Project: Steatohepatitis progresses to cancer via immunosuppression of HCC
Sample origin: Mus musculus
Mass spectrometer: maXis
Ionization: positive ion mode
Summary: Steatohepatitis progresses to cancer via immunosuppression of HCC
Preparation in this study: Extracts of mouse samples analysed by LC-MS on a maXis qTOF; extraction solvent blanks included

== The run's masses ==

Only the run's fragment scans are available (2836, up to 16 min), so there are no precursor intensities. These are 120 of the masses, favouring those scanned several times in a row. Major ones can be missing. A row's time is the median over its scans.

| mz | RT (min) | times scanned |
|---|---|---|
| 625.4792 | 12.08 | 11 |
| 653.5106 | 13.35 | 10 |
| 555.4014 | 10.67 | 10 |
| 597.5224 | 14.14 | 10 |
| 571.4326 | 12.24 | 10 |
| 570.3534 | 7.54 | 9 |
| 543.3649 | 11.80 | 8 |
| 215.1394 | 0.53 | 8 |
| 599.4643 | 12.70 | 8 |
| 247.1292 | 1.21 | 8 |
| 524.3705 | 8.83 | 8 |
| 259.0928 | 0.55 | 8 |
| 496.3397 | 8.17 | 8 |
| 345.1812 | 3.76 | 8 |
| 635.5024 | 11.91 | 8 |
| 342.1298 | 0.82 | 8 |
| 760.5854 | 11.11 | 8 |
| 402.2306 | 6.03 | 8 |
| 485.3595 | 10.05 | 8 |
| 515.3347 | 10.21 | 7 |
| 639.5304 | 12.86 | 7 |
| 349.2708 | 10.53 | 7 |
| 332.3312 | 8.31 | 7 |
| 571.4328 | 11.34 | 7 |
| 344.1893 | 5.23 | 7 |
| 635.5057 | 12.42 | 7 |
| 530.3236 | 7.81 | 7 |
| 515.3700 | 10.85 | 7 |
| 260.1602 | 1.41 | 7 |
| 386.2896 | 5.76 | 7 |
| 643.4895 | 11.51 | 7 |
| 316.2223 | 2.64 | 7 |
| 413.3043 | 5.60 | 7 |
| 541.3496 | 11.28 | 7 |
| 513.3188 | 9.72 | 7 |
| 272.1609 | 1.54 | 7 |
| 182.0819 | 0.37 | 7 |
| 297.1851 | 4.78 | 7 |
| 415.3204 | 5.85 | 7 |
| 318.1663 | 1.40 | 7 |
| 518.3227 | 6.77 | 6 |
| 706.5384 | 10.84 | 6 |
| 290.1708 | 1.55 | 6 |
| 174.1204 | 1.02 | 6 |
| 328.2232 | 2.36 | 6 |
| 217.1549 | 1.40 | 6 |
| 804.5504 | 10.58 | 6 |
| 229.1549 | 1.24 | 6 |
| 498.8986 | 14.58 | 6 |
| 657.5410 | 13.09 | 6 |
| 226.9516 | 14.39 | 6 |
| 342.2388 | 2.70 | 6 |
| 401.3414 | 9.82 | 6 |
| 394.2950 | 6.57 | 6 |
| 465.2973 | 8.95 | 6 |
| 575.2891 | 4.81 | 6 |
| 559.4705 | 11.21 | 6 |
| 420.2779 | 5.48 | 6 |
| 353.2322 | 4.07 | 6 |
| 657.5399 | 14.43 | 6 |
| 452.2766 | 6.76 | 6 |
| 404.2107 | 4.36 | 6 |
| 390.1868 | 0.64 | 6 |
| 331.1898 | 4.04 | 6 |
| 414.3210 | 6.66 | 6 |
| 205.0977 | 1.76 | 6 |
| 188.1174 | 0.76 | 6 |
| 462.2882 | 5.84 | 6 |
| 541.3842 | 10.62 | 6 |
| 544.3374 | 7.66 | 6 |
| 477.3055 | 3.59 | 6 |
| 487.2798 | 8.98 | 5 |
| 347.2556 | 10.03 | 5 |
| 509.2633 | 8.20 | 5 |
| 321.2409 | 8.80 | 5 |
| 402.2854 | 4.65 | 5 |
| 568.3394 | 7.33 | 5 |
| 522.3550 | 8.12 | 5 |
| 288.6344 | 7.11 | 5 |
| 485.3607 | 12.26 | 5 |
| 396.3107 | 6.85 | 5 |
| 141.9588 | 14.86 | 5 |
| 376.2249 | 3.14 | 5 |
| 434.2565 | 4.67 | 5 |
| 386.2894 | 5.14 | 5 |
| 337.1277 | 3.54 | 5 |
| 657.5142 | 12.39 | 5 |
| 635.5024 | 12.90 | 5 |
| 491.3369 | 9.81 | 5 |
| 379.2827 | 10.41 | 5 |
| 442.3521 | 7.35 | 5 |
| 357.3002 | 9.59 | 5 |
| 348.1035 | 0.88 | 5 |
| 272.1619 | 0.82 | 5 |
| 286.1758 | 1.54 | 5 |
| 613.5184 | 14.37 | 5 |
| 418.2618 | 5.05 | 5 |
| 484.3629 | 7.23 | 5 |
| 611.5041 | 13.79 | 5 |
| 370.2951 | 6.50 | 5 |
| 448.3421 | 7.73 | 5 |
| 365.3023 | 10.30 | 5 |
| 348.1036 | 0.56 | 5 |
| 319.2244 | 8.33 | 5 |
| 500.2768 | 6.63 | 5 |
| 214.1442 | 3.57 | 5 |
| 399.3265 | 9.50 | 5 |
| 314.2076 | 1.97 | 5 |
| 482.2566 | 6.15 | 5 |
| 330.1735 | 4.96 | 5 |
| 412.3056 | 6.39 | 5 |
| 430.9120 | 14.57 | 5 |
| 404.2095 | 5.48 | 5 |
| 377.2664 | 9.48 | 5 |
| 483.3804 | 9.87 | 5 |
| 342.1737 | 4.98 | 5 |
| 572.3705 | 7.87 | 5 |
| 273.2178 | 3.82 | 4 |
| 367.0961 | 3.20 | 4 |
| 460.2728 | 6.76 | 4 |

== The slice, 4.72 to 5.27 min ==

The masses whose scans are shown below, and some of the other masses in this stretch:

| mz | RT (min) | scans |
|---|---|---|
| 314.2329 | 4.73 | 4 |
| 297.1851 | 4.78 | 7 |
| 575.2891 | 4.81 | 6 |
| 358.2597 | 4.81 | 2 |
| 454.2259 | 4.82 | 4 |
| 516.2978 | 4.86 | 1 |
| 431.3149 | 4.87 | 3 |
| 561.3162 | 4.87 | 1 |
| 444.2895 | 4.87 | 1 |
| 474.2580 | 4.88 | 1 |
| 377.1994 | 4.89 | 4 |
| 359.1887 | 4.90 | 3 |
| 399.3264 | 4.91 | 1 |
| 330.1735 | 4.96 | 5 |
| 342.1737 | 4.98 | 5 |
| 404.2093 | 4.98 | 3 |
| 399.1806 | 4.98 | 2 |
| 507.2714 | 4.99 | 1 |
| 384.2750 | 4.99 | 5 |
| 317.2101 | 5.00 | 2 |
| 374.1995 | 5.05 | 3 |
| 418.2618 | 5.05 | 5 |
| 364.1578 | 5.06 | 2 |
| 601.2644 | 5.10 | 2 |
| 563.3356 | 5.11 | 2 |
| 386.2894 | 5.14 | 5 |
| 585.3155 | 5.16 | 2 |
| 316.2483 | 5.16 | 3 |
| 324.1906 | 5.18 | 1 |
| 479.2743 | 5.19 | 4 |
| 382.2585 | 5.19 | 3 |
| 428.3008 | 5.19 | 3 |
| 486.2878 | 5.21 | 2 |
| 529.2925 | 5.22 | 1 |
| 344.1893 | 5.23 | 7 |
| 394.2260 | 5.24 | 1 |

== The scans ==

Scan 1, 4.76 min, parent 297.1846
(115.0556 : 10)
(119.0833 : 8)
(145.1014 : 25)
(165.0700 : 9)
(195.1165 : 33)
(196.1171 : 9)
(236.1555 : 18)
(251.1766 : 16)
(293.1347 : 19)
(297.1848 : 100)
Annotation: The ion is C20H25O2+.

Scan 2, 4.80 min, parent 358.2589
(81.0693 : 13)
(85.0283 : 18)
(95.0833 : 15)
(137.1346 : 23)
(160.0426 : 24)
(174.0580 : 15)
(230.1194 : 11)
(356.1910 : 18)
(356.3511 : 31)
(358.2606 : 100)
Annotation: Fragments with one fitting formula: 85.0283 C4H5O2+, 81.0693 C6H9+.

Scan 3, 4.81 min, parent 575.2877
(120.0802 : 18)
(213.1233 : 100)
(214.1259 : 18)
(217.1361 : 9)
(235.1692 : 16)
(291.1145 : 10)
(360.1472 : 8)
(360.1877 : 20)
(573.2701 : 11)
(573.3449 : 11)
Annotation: Fragments with one fitting formula: 120.0802 C8H10N+. Possible markers: 120.0802 (phenylalanine immonium).

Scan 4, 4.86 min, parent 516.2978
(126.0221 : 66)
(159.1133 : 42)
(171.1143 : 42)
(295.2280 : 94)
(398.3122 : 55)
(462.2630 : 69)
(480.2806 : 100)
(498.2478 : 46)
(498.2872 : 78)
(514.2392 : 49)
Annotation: Ion formula probably C26H46NO7S+.

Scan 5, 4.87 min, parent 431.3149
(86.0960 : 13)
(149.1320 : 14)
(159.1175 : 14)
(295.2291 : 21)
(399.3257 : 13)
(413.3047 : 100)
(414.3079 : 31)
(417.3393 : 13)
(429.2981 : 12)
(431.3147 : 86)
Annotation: Neutral losses: H2O to 413.3047. Fragments with one fitting formula: 159.1175 C12H15+, 149.1320 C11H17+, 86.0960 C5H12N+.

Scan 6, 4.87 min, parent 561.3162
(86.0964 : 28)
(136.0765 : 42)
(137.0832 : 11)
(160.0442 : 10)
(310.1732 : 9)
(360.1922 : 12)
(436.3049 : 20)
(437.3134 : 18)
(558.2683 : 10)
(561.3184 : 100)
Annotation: Fragments with one fitting formula: 136.0765 C8H10NO+, 86.0964 C5H12N+. Possible markers: 136.0765 (tyrosine immonium), 86.0964 (leucine or isoleucine immonium).

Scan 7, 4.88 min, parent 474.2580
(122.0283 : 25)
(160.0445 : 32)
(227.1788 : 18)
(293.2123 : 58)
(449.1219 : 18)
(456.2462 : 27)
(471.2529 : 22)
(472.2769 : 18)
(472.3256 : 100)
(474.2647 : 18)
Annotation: Neutral losses: H2O to 456.2462.

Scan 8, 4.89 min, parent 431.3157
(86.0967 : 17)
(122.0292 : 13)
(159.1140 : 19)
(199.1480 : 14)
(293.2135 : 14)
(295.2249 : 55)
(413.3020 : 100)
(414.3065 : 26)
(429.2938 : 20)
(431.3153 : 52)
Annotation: Fragments with one fitting formula: 86.0967 C5H12N+. Possible markers: 86.0967 (leucine or isoleucine immonium).

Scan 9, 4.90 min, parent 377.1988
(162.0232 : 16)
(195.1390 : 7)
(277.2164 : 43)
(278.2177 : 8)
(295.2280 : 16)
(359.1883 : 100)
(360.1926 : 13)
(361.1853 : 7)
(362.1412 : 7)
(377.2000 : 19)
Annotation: [M+H]+ of C21H29ClN2O2; best candidate, uncertain: CNCC(O)c1ccc(Cl)c(C(=O)NCC23CC4CC(CC(C4)C2)C3)c1. This scan alone may not settle the call.
Candidates for C21H29ClN2O2 [M+H]+, with the chance of each: CNCC(O)c1ccc(Cl)c(C(=O)NCC23CC4CC(CC(C4)C2)C3)c1 0.63; other 0.37
Annotated peaks: 162.0232 C10H7Cl+•; 277.2164 C18H29O2+ (C3HClN2 lost); 295.2280 C21H29N+•; 359.1883 C21H28ClN2O+ (H2O lost); 377.2000 C21H30ClN2O2+ (precursor)

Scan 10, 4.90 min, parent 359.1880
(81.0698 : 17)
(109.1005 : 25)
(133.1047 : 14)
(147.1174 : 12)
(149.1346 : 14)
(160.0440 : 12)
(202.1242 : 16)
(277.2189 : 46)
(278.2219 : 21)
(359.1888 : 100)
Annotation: Fragments with one fitting formula: 147.1174 C11H15+, 109.1005 C8H13+, 81.0698 C6H9+.

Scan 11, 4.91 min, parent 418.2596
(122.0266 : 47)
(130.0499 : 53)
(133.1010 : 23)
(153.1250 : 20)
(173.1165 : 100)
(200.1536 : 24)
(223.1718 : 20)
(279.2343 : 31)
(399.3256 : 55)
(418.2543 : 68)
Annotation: Fragments with one fitting formula: 133.1010 C10H13+, 130.0499 C5H8NO3+.

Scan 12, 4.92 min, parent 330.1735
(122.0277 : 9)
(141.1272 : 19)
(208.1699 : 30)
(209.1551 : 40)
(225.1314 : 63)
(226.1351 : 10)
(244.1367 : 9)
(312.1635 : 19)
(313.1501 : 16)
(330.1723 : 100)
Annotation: Ion C16H28NO4S+, likely [M+H]+ of C16H27NO4S; structure open. Class: Carboxylic acids and derivatives.
Annotated peaks: 122.0277 C3H8NO2S+; 141.1272 C9H17O+; 208.1699 C13H22NO+; 225.1314 C13H21OS+; 244.1367 C12H22NO2S+ (C4H6O2 lost); 312.1635 C16H26NO3S+ (H2O lost); 330.1723 C16H28NO4S+ (precursor)

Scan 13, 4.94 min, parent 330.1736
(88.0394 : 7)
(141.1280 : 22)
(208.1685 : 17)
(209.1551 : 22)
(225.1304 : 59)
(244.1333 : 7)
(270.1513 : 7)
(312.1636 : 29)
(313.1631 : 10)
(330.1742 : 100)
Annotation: Ion C16H28NO4S+, likely [M+H]+ of C16H27NO4S; structure open. Class: Carboxylic acids and derivatives.
Annotated peaks: 88.0394 C3H6NO2+; 141.1280 C9H17O+; 208.1685 C13H22NO+; 225.1304 C13H21OS+; 244.1333 C15H18NO2+; 270.1513 C14H24NO2S+ (C2H4O2 lost); 312.1636 C16H26NO3S+ (H2O lost); 330.1742 C16H28NO4S+ (precursor)

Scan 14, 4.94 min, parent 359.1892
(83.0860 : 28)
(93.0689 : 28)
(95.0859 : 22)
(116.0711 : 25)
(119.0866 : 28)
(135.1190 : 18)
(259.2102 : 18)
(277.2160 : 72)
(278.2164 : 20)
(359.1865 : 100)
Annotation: Fragments with one fitting formula: 116.0711 C5H10NO2+, 95.0859 C7H11+, 83.0860 C6H11+.

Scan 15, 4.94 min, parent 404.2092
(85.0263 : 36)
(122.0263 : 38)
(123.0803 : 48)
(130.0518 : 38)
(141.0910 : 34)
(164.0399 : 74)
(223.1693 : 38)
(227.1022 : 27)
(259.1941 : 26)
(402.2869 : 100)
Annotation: Ion formula probably C19H34NO6S+. This scan alone may not settle the call.

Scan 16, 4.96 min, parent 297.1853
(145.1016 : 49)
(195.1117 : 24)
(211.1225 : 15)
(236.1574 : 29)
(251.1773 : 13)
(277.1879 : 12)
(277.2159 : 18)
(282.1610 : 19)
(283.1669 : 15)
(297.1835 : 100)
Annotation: Ion formula probably C20H25O2+.

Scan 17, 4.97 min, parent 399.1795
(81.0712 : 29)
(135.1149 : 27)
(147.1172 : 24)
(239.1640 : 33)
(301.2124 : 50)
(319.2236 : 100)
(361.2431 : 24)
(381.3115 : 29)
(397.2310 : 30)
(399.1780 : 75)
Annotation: Neutral losses: SO3 to 319.2236. Fragments with one fitting formula: 147.1172 C11H15+.

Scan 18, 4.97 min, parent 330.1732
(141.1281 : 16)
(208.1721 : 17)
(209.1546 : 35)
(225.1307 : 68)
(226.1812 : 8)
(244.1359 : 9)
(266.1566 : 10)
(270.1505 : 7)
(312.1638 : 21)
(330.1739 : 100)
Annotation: Ion C16H28NO4S+, likely [M+H]+ of C16H27NO4S; structure open.
Annotated peaks: 141.1281 C9H17O+; 209.1546 C13H21O2+; 225.1307 C13H21OS+; 226.1812 C13H24NO2+; 244.1359 C12H22NO2S+ (C4H6O2 lost); 266.1566 C15H24NOS+ (CH2O2 + H2O lost); 312.1638 C16H26NO3S+ (H2O lost); 330.1739 C16H28NO4S+ (precursor)

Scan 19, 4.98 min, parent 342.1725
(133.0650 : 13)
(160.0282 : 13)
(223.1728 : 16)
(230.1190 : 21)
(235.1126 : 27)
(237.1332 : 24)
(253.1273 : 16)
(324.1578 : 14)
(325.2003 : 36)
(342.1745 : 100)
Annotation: Not annotated.

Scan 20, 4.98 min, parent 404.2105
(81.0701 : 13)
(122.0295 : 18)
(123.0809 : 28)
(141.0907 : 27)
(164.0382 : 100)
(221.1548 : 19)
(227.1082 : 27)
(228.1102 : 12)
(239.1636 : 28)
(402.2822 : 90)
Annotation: Ion formula probably C19H34NO6S+. This scan alone may not settle the call.
Annotated peaks: 81.0701 C6H9+; 123.0809 C8H11O+; 141.0907 C8H13O2+; 164.0382 C5H10NO3S+; 221.1548 C14H21O2+; 239.1636 C14H23O3+

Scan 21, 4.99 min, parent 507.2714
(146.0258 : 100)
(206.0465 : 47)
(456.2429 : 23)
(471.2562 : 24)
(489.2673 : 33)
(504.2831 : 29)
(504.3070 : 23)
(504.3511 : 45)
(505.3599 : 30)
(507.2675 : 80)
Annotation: No confident match or formula.

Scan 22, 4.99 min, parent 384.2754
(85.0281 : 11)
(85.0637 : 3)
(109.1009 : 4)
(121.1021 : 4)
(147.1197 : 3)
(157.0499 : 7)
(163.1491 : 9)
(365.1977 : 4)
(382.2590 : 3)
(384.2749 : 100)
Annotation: Ion formula probably C21H38NO5+.

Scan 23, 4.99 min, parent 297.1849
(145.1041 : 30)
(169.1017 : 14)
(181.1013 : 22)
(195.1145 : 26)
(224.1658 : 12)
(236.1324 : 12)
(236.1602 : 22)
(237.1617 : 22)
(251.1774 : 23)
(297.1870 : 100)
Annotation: Fragments with one fitting formula: 169.1017 C13H13+.

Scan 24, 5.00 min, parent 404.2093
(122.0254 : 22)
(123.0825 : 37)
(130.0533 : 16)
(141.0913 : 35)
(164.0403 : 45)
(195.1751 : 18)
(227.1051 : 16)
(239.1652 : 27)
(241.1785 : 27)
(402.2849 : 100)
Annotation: Ion formula probably C19H34NO6S+. This scan alone may not settle the call. Much of the strong signal is not assigned to this ion.

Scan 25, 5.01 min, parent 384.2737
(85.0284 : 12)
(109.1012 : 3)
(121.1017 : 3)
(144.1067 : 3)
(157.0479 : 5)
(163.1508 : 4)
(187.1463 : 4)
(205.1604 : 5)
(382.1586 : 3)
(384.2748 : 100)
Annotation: Ion formula probably C21H38NO5+.

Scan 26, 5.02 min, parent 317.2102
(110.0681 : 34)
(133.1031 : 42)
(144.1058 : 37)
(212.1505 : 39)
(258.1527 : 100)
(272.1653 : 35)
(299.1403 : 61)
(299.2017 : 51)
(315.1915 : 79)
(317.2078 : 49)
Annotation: Ion formula probably C20H29O3+. Much of the strong signal is not assigned to this ion.

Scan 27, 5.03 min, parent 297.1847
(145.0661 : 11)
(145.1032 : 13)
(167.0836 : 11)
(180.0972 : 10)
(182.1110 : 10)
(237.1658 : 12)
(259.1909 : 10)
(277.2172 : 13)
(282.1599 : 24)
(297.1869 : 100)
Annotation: Unassigned.

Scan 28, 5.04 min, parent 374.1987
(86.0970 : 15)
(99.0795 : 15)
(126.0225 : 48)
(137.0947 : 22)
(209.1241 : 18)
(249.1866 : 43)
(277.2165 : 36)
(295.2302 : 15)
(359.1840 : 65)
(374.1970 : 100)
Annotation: Fragments with one fitting formula: 86.0970 C5H12N+. Possible markers: 86.0970 (leucine or isoleucine immonium).

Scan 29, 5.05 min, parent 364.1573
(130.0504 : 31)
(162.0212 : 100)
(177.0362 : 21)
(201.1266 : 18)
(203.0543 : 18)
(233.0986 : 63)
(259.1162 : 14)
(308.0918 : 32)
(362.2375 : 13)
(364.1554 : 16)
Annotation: Ion formula probably C19H26NO4S+.
Annotated peaks: 130.0504 C5H8NO3+; 162.0212 C5H8NO3S+; 177.0362 C10H9OS+; 201.1266 C14H17O+; 233.0986 C14H17OS+; 259.1162 C16H19OS+; 364.1554 C19H26NO4S+ (precursor)

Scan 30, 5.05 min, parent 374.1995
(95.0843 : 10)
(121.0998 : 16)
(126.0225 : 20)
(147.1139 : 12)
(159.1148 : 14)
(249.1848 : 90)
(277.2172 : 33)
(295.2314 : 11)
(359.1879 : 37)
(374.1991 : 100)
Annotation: Ion formula probably C18H32NO5S+.
Annotated peaks: 126.0225 C2H8NO3S+; 249.1848 C16H25O2+; 277.2172 C18H29O2+ (H3NO3S lost); 374.1991 C18H32NO5S+ (precursor)

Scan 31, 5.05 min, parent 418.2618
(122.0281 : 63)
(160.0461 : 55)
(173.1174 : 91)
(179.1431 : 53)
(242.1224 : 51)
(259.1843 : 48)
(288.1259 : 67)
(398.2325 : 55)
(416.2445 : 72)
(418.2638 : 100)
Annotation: Ion formula probably C21H40NO5S+. This scan alone may not settle the call.

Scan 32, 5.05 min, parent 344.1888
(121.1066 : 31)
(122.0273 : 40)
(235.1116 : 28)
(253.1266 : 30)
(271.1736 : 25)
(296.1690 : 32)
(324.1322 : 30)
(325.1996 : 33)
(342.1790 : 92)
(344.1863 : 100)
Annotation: Neutral losses: C3H9NO2 to 253.1266.

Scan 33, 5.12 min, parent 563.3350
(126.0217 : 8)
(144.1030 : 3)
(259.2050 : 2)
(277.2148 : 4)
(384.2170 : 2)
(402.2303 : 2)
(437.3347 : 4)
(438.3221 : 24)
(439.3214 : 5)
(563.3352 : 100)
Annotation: Ion formula probably C27H51N2O8S+.
Candidates for C27H50N2O8S [M+H]+, with the chance of each: C[N+](C)(C)CC(CC(=O)[O-])OC(=O)CCCCCCCC=CCCCCCCCC(=O)NCCS(=O)(=O)O (in silico) 0.18; other 0.82
Annotated peaks: 126.0217 C2H8NO3S+; 259.2050 C18H27O+; 277.2148 C18H29O2+; 402.2303 C20H36NO5S+; 438.3221 C25H44NO5+; 439.3214 C21H47N2O5S+; 563.3352 C27H51N2O8S+ (precursor)

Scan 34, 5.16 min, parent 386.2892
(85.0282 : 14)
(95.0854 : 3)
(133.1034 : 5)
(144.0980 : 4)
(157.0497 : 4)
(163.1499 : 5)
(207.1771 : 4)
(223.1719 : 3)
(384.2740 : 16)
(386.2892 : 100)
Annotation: Ion formula probably C21H40NO5+.

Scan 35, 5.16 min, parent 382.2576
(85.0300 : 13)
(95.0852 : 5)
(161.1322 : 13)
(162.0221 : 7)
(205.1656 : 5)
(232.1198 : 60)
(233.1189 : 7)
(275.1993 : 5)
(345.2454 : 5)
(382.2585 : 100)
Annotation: Ion formula probably C21H36NO5+. This scan alone may not settle the call.

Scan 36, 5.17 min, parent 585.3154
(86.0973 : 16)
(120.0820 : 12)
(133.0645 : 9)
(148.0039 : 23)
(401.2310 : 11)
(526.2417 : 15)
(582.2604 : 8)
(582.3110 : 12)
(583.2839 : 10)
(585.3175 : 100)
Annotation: Neutral losses: C3H9N to 526.2417.

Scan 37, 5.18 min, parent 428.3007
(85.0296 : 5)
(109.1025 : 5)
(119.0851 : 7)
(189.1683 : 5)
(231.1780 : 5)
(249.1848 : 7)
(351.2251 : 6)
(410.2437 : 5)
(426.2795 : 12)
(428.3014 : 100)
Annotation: Ion formula probably C23H42NO6+.

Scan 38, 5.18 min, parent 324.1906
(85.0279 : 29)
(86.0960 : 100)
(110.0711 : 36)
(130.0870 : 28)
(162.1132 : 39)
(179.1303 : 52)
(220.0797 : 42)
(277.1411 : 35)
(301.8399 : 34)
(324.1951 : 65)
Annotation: Fragments with one fitting formula: 162.1132 C7H16NO3+, 130.0870 C6H12NO2+, 110.0711 C5H8N3+, 86.0960 C5H12N+, 85.0279 C4H5O2+. Possible markers: 110.0711 (histidine immonium), 86.0960 (leucine or isoleucine immonium).

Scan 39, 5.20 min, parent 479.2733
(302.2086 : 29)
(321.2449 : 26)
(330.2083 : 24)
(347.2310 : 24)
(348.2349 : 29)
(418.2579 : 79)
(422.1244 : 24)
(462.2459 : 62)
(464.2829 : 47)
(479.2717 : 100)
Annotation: Neutral losses: NH3 to 462.2459, C5H8O4 to 347.2310.

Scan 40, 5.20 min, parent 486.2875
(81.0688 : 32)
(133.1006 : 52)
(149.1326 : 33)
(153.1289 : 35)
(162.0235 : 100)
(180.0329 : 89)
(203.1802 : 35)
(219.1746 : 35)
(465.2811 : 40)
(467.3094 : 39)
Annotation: Ion formula probably C25H44NO6S+.

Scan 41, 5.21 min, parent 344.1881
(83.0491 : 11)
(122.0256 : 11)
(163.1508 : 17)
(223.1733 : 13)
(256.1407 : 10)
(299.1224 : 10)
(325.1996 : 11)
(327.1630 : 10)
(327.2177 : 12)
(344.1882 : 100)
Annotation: Ion formula probably C17H30NO4S+. This scan alone may not settle the call.

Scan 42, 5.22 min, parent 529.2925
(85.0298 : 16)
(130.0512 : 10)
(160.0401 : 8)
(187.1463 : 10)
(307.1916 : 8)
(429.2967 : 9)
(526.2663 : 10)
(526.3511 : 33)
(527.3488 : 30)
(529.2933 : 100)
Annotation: Not annotated.

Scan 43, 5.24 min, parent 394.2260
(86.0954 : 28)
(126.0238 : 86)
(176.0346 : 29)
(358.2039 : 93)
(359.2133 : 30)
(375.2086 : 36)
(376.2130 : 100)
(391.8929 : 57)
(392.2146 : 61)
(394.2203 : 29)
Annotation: Neutral losses: 2 H2O to 358.2039.

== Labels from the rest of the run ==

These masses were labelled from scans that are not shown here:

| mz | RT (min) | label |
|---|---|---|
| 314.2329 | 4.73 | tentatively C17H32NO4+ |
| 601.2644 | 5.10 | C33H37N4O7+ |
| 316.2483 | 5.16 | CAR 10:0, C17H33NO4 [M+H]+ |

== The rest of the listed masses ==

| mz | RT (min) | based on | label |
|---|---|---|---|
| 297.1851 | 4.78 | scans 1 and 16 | probably C20H25O2+ |
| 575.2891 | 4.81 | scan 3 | unknown |
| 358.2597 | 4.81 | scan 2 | unknown |
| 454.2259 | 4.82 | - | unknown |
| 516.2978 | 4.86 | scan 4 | tentatively C26H46NO7S+ |
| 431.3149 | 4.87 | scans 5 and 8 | unknown |
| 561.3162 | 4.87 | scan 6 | unknown |
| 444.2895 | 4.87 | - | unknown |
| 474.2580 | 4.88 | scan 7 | unknown |
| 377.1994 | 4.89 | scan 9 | tentatively CNCC(O)c1ccc(Cl)c(C(=O)NCC23CC4CC(CC(C4)C2)C3)c1, C21H29ClN2O2 [M+H]+ |
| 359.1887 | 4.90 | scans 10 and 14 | unknown |
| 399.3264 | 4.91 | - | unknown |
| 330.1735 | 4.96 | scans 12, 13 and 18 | probably C16H27NO4S [M+H]+ |
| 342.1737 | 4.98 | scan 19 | unknown |
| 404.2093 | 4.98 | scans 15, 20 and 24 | tentatively C19H34NO6S+ |
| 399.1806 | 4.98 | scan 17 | unknown |
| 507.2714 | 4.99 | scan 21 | unknown |
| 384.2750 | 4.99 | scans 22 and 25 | tentatively C21H38NO5+ |
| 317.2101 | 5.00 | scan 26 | tentatively C20H29O3+ (the spectrum may be mixed) |
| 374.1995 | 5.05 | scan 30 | tentatively C18H32NO5S+ |
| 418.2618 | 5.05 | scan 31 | tentatively C21H40NO5S+ |
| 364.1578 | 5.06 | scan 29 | tentatively C19H26NO4S+ |
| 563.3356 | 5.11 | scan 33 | tentatively C27H51N2O8S+ |
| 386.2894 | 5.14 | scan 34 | tentatively C21H40NO5+ |
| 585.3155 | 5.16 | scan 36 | unknown |
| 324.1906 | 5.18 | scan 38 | unknown |
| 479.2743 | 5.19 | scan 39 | unknown |
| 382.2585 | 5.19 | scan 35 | tentatively C21H36NO5+ |
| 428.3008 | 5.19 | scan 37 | tentatively C23H42NO6+ |
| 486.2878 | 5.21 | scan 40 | tentatively C25H44NO6S+ |
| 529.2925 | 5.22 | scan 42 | unknown |
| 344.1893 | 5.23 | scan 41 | tentatively C17H30NO4S+ |
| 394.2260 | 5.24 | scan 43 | unknown |